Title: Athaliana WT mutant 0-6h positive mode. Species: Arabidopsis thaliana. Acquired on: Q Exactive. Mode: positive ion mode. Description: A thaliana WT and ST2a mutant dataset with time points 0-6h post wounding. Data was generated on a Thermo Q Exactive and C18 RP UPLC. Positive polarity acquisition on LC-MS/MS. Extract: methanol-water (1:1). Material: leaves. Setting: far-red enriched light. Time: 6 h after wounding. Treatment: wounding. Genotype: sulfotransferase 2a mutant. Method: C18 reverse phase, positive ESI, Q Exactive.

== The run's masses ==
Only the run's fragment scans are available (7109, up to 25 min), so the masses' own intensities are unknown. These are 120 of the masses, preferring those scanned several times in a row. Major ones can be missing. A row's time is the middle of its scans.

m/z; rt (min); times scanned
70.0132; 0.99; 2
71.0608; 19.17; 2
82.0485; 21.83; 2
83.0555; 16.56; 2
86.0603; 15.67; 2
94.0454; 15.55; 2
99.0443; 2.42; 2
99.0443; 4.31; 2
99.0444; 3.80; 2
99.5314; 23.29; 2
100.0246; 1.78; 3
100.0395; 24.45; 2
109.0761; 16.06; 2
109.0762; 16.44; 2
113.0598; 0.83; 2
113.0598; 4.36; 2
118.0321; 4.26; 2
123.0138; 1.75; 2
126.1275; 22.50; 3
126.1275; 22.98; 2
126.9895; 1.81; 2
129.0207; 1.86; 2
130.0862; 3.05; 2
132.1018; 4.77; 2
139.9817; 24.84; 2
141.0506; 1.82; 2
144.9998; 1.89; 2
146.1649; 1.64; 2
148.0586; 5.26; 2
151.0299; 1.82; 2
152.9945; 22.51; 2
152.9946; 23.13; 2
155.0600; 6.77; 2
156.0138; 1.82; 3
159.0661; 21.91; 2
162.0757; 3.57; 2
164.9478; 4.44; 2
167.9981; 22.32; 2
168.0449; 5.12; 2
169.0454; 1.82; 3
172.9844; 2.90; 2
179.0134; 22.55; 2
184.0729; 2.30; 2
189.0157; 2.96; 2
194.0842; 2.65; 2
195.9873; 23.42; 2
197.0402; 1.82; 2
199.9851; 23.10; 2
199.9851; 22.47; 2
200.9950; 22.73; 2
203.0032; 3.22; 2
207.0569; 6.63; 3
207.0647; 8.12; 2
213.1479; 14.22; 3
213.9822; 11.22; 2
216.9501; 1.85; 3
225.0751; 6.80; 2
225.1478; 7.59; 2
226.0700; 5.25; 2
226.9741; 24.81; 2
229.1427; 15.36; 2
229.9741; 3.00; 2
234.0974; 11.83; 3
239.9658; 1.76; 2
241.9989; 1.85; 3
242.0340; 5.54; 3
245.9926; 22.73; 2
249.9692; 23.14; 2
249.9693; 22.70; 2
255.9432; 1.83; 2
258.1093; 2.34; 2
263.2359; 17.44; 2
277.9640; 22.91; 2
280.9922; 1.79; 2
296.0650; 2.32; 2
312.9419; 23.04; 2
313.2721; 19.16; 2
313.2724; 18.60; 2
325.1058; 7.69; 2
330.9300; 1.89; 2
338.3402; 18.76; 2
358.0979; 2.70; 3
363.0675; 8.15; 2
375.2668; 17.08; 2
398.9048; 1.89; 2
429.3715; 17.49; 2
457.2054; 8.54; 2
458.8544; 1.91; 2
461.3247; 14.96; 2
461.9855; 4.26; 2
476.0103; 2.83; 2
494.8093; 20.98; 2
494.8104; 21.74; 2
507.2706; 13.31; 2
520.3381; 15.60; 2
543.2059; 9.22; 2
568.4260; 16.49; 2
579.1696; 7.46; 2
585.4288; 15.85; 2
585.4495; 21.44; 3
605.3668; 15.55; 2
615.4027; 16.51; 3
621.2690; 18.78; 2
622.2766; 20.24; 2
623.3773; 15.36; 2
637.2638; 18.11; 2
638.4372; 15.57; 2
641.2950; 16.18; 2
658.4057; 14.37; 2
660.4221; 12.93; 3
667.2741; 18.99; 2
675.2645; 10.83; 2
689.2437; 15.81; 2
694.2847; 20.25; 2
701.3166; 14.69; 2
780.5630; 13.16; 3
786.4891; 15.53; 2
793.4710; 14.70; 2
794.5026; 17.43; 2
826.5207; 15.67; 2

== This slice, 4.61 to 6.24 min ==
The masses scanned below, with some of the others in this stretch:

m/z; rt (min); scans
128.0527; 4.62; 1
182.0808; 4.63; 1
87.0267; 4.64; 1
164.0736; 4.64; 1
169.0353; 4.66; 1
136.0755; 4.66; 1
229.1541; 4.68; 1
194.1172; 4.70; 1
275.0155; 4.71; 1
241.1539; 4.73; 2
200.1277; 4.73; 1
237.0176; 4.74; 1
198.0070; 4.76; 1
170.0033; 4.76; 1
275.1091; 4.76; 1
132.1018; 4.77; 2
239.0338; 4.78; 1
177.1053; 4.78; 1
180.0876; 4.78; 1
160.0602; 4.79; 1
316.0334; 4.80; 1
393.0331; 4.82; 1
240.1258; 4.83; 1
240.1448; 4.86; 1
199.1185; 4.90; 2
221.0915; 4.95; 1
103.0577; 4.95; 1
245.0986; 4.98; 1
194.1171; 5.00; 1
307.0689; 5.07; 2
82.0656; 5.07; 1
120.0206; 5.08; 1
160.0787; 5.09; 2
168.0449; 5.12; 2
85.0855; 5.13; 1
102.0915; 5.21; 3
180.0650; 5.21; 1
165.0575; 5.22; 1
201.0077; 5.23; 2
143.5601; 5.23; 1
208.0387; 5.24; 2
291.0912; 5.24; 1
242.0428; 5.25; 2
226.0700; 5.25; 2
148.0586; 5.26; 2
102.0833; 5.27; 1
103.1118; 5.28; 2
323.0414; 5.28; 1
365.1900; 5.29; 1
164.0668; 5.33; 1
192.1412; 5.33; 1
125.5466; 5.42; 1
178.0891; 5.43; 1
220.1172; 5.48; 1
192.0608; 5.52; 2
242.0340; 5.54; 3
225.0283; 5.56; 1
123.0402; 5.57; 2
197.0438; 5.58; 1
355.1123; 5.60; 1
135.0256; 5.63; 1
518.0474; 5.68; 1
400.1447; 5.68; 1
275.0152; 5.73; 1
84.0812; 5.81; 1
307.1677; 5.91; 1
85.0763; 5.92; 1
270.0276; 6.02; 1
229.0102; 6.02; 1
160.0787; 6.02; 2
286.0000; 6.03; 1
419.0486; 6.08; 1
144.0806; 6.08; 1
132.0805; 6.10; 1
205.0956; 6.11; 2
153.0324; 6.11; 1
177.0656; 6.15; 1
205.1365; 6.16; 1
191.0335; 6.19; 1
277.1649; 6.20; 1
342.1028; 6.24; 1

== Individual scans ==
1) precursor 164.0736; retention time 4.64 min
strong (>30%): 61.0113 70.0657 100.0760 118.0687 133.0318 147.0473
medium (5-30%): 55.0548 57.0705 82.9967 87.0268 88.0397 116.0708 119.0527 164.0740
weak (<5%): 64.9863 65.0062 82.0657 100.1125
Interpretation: The ion is C6H14NO2S+. Likely class: Carboxylic acids and derivatives.
Peak formulas, by exact mass: 164.0740: precursor; 147.0473: C6H11O2S+ loss of NH3; 133.0318: C5H9O2S+ loss of CH5N; 119.0527: C5H11OS+ loss of CH3NO; 118.0687: C5H12NS+ loss of CH2O2; 116.0708: C5H10NO2+ loss of CH4S; 100.1125: C6H14N+ loss of O2S; 100.0760: C5H10NO+ loss of CH4OS; 88.0397: C3H6NO2+ loss of C3H8S; 87.0268: C4H7S+ loss of C2H7NO2; 82.0657: C5H8N+; 70.0657: C4H8N+ loss of C2H6O2S; 61.0113: C2H5S+ loss of C4H9NO2; 57.0705: C4H9+ loss of C2H5NO2S; 55.0548: C4H7+ loss of C2H7NO2S

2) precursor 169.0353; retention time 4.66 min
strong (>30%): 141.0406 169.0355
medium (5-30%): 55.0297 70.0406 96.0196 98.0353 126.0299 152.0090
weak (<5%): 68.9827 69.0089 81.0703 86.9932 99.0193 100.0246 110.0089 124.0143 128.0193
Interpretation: C5H4N4O3, seen as [M+H]+. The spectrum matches Uric acid, O=c1[nH]c(=O)c2[nH]c(=O)[nH]c2[nH]1 (MSI level 2).
Peak formulas, by exact mass: 169.0355: precursor; 141.0406: C4H5N4O2+ loss of CO; 126.0299: C4H4N3O2+ loss of HNCO; 124.0143: C4H2N3O2+ loss of CH3NO; 99.0193: C3H3N2O2+ loss of C2H2N2O; 98.0353: C3H4N3O+ loss of C2HNO2; 96.0196: C3H2N3O+ loss of C2H3NO2; 69.0089: C2HN2O+ loss of C3H4N2O2; 55.0297: C2H3N2+ loss of C3H2N2O3

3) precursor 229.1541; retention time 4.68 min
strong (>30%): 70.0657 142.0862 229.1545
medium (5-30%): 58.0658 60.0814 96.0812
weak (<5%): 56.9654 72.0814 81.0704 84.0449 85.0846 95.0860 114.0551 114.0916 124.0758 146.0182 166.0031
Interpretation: The ion is C11H21N2O3+. Likely class: Carboxylic acids and derivatives.
Peak formulas, by exact mass: 229.1545: precursor; 142.0862: C7H12NO2+ loss of C4H9NO; 124.0758: C7H10NO+ loss of C4H11NO2; 114.0916: C6H12NO+ loss of C5H9NO2; 114.0551: C5H8NO2+ loss of C6H13NO; 96.0812: C6H10N+ loss of C5H11NO3; 70.0657: C4H8N+ loss of C7H13NO3; 60.0814: C3H10N+ loss of C8H11NO3; 58.0658: C3H8N+ loss of C8H13NO3

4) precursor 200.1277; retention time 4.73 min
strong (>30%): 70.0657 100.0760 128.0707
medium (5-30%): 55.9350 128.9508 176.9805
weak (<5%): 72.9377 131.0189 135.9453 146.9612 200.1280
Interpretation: C10H18NO3+; most likely C10H17NO3 as [M+H]+. No structure assigned. Likely class: Carboxylic acids and derivatives.
Peak formulas, by exact mass: 200.1280: precursor; 128.0707: C6H10NO2+ loss of C4H8O; 100.0760: C5H10NO+ loss of C5H8O2; 70.0657: C4H8N+ loss of C6H10O3

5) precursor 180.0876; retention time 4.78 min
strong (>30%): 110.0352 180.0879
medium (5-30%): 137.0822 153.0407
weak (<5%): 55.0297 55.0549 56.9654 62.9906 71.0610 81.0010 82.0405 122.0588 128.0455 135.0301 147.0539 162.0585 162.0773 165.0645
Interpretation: C7H10N5O+; most likely C7H9N5O as [M+H]+. No structure assigned. Likely class: Imidazopyrimidines.
Structure candidates for C7H9N5O [M+H]+, most likely first: CN(C)c1nc2nc[nH]c2c(=O)[nH]1, p=51%; not listed, p=49%
Peak formulas, by exact mass: 180.0879: precursor; 162.0773: C7H8N5+ loss of H2O; 137.0822: C6H9N4+ loss of HNCO; 135.0301: C5H3N4O+ loss of C2H7N; 110.0352: C4H4N3O+ loss of C3H6N2; 82.0405: C3H4N3+ loss of C4H6N2O; 71.0610: C3H7N2+ loss of C4H3N3O; 55.0297: C2H3N2+ loss of C5H7N3O

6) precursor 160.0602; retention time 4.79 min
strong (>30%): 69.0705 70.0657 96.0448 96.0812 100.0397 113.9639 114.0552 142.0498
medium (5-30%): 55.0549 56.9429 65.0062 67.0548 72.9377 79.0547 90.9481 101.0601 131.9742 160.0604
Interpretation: The ion is C6H10NO4+.
Peak formulas, by exact mass: 160.0604: precursor; 142.0498: C6H8NO3+ loss of H2O; 114.0552: C5H8NO2+ loss of CH2O2; 101.0601: C5H9O2+ loss of CHNO2; 100.0397: C4H6NO2+ loss of C2H4O2; 96.0448: C5H6NO+ loss of CH2O2 + H2O; 70.0657: C4H8N+ loss of C2H2O4; 69.0705: C5H9+ loss of CHNO4; 67.0548: C5H7+ loss of CH3NO4; 55.0549: C4H7+ loss of C2H3NO4

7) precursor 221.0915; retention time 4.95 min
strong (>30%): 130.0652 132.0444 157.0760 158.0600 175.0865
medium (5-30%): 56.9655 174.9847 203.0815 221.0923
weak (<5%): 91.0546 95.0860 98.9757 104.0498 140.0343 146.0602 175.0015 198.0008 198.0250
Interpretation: C11H13N2O3+; most likely C11H12N2O3 as [M+H]+. No structure assigned.
Structure candidates for C11H12N2O3 [M+H]+, most likely first: Oxindolylalanine, NC(CC1C(=O)Nc2ccccc21)C(=O)O, p=39%; 2-amino-3-(3-hydroxyindol-3-yl)propanoic acid, NC(CC1(O)C=Nc2ccccc21)C(=O)O, p=5%; 2-(3-amino-2-oxo-3,4-dihydro-1H-quinolin-4-yl)acetic acid, NC1C(=O)Nc2ccccc2C1CC(=O)O, p=4%; NC1CC2(O)C(O)c3ccccc3N2C1=O (in silico), p=3%; not listed, p=49%
Peak formulas, by exact mass: 221.0923: precursor; 203.0815: C11H11N2O2+ loss of H2O; 175.0865: C10H11N2O+ loss of CH2O2; 158.0600: C10H8NO+ loss of CH5NO2; 157.0760: C10H9N2+ loss of CH2O2 + H2O; 146.0602: C9H8NO+ loss of C2H5NO2; 140.0343: C6H6NO3+ loss of C5H7N; 132.0444: C8H6NO+ loss of C3H7NO2; 130.0652: C9H8N+ loss of C2H5NO3; 91.0546: C7H7+ loss of C4H6N2O3

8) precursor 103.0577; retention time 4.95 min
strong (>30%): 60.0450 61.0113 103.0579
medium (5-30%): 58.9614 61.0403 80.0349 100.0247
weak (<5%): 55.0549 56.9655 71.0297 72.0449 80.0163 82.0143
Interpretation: Tentative composition C5H11S+. This spectrum alone may not be enough to confirm it.
Structure candidates for C5H12OS [M+H-H2O]+, most likely first: 4-methylsulanylbutan-2-ol, CSCCC(C)O, p=15%; 4-(Methylthio)butanol, CSCCCCO, p=5%; not listed, p=80%
Peak formulas, by exact mass: 103.0579: precursor; 61.0113: C2H5S+ loss of C3H6; 55.0549: C4H7+ loss of CH4S

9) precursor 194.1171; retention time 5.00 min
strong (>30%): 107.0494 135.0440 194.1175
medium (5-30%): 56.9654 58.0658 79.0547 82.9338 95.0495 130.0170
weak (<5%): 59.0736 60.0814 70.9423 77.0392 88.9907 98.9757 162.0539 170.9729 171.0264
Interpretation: The ion is C11H16NO2+.
Structure candidates for C11H16NO2 [M]+, most likely first: (4-carboxyphenyl)methyl-trimethylazanium, C[N+](C)(C)Cc1ccc(C(=O)O)cc1, p=19%; C[N+](C)(C)CC(=O)c1ccc(O)cc1 (in silico), p=5%; not listed, p=76%
Peak formulas, by exact mass: 194.1175: precursor; 135.0440: C8H7O2+ loss of C3H9N; 107.0494: C7H7O+ loss of C4H9NO; 95.0495: C6H7O+ loss of C5H9NO; 79.0547: C6H7+ loss of C5H9NO2; 60.0814: C3H10N+ loss of C8H6O2; 58.0658: C3H8N+ loss of C8H8O2

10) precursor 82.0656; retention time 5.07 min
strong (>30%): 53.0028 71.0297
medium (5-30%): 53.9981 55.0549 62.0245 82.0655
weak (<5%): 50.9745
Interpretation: Mass differences fit HCN to 55.0549. Fragments with one fitting formula: 55.0549 C4H7+. No confident formula. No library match.

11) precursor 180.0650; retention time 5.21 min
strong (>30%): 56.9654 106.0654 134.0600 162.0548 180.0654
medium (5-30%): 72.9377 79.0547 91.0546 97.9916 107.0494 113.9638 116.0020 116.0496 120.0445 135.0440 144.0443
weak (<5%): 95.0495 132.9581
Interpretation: The ion is C9H10NO3+. Possibly formed in the source.
Peak formulas, by exact mass: 180.0654: precursor; 162.0548: C9H8NO2+ loss of H2O; 144.0443: C9H6NO+ loss of 2 H2O; 135.0440: C8H7O2+ loss of CH3NO; 134.0600: C8H8NO+ loss of CH2O2; 120.0445: C7H6NO+ loss of C2H4O2; 116.0496: C8H6N+ loss of CH2O2 + H2O; 107.0494: C7H7O+ loss of C2H3NO2; 106.0654: C7H8N+ loss of C2H2O3; 95.0495: C6H7O+ loss of C3H3NO2; 91.0546: C7H7+ loss of C2H3NO3; 79.0547: C6H7+ loss of C3H3NO3

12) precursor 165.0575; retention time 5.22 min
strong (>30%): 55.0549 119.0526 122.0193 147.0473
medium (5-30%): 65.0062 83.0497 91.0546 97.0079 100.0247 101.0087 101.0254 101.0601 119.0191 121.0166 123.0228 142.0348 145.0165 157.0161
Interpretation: C6H13O3S+; most likely C6H12O3S as [M+H]+. No structure assigned.
Peak formulas, by exact mass: 147.0473: C6H11O2S+ loss of H2O; 119.0526: C5H11OS+ loss of CH2O2; 101.0601: C5H9O2+ loss of CH4OS; 83.0497: C5H7O+; 65.0062: CH5OS+ loss of C5H8O2; 55.0549: C4H7+ loss of C2H6O3S

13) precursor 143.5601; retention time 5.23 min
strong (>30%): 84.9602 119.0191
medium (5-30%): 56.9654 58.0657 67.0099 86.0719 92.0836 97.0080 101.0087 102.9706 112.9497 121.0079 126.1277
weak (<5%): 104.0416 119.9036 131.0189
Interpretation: No confident formula. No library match.

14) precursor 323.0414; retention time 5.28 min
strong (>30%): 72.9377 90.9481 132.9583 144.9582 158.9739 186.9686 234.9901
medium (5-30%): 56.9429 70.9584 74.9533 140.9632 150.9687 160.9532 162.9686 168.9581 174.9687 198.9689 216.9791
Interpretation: Reads as inorganic or metal-containing ion.

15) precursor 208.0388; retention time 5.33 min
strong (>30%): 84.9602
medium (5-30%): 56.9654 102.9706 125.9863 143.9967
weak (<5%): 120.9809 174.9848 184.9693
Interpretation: Reads as inorganic or metal-containing ion.

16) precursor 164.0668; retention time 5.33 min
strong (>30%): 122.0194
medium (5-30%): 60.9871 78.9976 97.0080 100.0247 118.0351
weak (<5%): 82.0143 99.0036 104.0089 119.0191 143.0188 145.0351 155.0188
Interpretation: Likely magnesium adduct ion: MgC8H12O2+. This scan alone may not settle the call.

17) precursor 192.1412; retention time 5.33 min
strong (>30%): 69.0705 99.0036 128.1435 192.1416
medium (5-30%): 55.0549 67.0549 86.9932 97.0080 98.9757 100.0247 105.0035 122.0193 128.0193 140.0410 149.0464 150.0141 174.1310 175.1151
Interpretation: C9H22NOS+; most likely C9H21NOS as [M+H]+. No structure assigned.
Structure candidates for C9H21NOS [M+H]+, most likely first: 8-aminooctyl-methyl-oxidosulfanium, C[S+]([O-])CCCCCCCCN, p=56%; not listed, p=44%
Peak formulas, by exact mass: 192.1416: precursor; 175.1151: C9H19OS+ loss of NH3; 174.1310: C9H20NS+ loss of H2O; 128.1435: C8H18N+ loss of CH4OS; 69.0705: C5H9+; 67.0549: C5H7+; 55.0549: C4H7+

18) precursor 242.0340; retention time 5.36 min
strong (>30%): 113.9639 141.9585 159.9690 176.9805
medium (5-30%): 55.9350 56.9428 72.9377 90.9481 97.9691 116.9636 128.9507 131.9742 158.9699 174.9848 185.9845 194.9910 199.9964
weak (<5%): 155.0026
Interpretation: Reads as inorganic or metal-containing ion.

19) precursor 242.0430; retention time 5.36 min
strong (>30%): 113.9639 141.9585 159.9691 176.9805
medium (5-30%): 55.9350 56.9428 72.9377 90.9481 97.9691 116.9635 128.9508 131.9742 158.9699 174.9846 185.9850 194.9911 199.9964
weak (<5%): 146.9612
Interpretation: Reads as inorganic or metal-containing ion.

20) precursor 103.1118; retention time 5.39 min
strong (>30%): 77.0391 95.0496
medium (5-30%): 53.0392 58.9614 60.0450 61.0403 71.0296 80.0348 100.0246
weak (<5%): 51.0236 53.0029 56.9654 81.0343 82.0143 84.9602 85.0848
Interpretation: No confident formula. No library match.

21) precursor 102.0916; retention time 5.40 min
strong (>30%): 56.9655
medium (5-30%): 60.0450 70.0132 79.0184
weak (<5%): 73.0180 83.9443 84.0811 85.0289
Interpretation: Tentative composition C5H12NO+. Another ion of the same compound would help confirm this. Some main peaks are unassigned, so the spectrum may be mixed.

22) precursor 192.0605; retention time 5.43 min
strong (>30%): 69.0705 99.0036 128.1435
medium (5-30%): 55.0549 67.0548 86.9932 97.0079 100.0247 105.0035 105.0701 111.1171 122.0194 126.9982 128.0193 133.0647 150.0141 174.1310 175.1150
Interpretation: Mass differences fit C3H6 to 150.0141. Fragments with one fitting formula: 105.0701 C8H9+. No confident formula. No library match.

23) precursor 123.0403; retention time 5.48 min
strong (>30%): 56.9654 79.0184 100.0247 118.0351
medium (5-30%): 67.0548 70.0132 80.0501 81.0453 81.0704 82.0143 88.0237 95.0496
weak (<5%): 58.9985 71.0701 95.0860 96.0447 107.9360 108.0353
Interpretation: Likely magnesium adduct ion: MgC4H7N2O+. This scan alone may not settle the call.

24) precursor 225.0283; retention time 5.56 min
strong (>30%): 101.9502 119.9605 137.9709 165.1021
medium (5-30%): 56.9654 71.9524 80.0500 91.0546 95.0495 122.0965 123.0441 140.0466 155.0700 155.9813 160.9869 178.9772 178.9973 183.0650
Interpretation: Reads as inorganic or metal-containing ion. This scan alone may not settle the call.

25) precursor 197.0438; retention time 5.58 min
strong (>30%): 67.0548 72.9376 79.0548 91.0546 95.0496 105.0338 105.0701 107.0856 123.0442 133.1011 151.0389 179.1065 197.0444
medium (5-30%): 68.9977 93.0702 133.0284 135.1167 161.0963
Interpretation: The ion is C9H9O5+.
Peak formulas, by exact mass: 197.0444: precursor; 151.0389: C8H7O3+ loss of CH2O2; 133.0284: C8H5O2+ loss of CH2O2 + H2O; 123.0442: C7H7O2+ loss of C2H2O3; 105.0338: C7H5O+ loss of C2H4O4; 95.0496: C6H7O+ loss of C3H2O4; 91.0546: C7H7+ loss of C2H2O5; 79.0548: C6H7+ loss of C3H2O5; 68.9977: C3HO2+ loss of C6H8O3; 67.0548: C5H7+ loss of C4H2O5

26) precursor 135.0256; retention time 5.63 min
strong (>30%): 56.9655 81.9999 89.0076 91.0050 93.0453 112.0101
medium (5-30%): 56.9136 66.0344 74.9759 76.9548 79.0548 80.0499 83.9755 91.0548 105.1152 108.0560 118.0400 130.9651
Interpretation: No confident formula. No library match.

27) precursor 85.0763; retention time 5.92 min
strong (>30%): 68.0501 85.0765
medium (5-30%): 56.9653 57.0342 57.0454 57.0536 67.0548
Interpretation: C4H9N2+; most likely C4H8N2 as [M+H]+. No structure assigned.

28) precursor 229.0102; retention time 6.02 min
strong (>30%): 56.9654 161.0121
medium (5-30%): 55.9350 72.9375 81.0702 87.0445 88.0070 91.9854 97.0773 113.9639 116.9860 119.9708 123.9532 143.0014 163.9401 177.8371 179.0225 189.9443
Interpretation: Reads as inorganic or metal-containing ion.

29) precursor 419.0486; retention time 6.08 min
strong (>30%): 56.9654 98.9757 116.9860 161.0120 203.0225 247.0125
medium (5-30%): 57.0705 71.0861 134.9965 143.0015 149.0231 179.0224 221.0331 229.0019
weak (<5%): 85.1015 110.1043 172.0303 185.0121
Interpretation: Fragments with one fitting formula: 71.0861 C5H11+, 57.0705 C4H9+. No confident formula. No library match.

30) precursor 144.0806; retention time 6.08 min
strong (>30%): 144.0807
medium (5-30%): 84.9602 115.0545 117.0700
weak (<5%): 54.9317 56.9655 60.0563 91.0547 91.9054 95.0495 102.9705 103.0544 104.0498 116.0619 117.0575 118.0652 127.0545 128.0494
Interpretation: The ion is C10H10N+. Likely class: Indoles and derivatives.
Peak formulas, by exact mass: 144.0807: precursor; 128.0494: C9H6N+ loss of CH4; 127.0545: C10H7+ loss of NH3; 118.0652: C8H8N+ loss of C2H2; 117.0700: C9H9+ loss of HCN; 117.0575: C8H7N+•; 115.0545: C9H7+ loss of CH3N; 104.0498: C7H6N+ loss of C3H4; 103.0544: C8H7+ loss of C2H3N; 91.0547: C7H7+ loss of C3H3N

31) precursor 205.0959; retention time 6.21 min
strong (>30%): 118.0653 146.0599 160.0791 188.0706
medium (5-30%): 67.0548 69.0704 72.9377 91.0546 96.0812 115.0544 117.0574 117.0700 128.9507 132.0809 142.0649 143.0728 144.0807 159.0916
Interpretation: Tentative composition C11H13N2O2+. This scan alone may not settle the call.
Peak formulas, by exact mass: 188.0706: C11H10NO2+ loss of NH3; 159.0916: C10H11N2+ loss of CH2O2; 146.0599: C9H8NO+ loss of C2H5NO; 144.0807: C10H10N+ loss of CH3NO2; 143.0728: C10H9N+•; 142.0649: C10H8N+ loss of CH5NO2; 132.0809: C9H10N+ loss of C2H3NO2; 118.0653: C8H8N+ loss of C3H5NO2; 117.0700: C9H9+ loss of C2H4N2O2; 115.0544: C9H7+ loss of C2H6N2O2; 96.0812: C6H10N+ loss of C5H3NO2; 91.0546: C7H7+ loss of C4H6N2O2; 69.0704: C5H9+ loss of C6H4N2O2; 67.0548: C5H7+ loss of C6H6N2O2

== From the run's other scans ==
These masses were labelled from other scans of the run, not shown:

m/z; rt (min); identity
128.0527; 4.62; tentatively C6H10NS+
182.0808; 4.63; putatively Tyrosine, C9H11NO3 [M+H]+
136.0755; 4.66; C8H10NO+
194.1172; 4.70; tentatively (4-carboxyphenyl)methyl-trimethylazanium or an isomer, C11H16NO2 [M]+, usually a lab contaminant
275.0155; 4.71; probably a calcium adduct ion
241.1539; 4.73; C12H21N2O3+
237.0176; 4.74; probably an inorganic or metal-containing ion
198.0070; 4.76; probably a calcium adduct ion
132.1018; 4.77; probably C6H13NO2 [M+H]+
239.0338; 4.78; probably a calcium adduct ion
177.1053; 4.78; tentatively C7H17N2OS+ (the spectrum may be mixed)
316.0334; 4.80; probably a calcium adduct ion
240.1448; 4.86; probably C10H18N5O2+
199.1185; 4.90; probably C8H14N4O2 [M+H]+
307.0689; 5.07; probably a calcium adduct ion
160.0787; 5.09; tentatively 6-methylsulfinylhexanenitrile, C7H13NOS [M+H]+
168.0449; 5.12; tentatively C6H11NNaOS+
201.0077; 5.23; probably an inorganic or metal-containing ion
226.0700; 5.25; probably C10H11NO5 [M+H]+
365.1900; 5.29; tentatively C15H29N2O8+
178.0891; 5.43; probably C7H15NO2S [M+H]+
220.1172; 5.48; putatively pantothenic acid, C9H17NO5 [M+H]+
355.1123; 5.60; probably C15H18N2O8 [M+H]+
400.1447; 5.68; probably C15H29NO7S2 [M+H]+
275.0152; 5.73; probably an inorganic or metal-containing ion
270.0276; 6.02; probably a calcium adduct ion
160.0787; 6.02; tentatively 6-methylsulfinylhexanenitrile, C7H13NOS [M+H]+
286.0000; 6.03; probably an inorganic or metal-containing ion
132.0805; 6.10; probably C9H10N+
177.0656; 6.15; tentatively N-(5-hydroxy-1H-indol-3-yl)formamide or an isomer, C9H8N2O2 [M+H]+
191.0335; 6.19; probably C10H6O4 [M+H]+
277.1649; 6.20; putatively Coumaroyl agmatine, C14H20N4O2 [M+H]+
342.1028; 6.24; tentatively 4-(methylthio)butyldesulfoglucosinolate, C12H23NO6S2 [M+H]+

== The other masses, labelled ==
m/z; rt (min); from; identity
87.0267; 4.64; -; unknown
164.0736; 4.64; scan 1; C6H14NO2S+
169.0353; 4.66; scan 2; putatively Uric acid, C5H4N4O3 [M+H]+
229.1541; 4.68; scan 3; C11H21N2O3+
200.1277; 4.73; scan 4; probably C10H17NO3 [M+H]+
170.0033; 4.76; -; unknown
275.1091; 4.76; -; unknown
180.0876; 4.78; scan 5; probably C7H9N5O [M+H]+
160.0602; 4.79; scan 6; C6H10NO4+
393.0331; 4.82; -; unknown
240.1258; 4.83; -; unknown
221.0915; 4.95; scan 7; probably C11H12N2O3 [M+H]+
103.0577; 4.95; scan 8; tentatively C5H11S+
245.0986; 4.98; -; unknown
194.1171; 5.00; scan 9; C11H16NO2+
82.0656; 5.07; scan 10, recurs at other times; unknown (perhaps background, or a peak's tail)
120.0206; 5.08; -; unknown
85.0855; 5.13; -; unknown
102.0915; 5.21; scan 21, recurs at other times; tentatively C5H12NO+ (the spectrum may be mixed) (perhaps background, or a peak's tail)
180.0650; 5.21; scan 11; C9H10NO3+
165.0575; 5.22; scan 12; probably C6H12O3S [M+H]+
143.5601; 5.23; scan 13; unknown
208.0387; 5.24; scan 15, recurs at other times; probably an inorganic or metal-containing ion (perhaps background, or a peak's tail)
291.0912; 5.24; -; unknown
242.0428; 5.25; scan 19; probably an inorganic or metal-containing ion
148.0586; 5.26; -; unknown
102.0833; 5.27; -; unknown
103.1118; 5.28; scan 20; unknown
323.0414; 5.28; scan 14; probably an inorganic or metal-containing ion
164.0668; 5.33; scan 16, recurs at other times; probably a magnesium adduct ion (perhaps background, or a peak's tail)
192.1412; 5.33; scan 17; probably C9H21NOS [M+H]+
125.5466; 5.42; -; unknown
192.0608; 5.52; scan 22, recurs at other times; unknown (perhaps background, or a peak's tail)
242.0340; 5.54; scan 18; probably an inorganic or metal-containing ion
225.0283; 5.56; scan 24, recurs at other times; probably an inorganic or metal-containing ion (perhaps background, or a peak's tail)
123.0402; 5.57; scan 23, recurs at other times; probably a magnesium adduct ion (perhaps background, or a peak's tail)
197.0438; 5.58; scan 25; C9H9O5+
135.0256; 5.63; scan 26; unknown
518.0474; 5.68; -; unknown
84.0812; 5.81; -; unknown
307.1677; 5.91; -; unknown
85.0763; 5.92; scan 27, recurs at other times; probably C4H8N2 [M+H]+ (perhaps background, or a peak's tail)
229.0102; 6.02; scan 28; probably an inorganic or metal-containing ion
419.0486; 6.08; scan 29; unknown
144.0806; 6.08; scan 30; C10H10N+
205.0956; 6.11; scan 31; tentatively C11H13N2O2+
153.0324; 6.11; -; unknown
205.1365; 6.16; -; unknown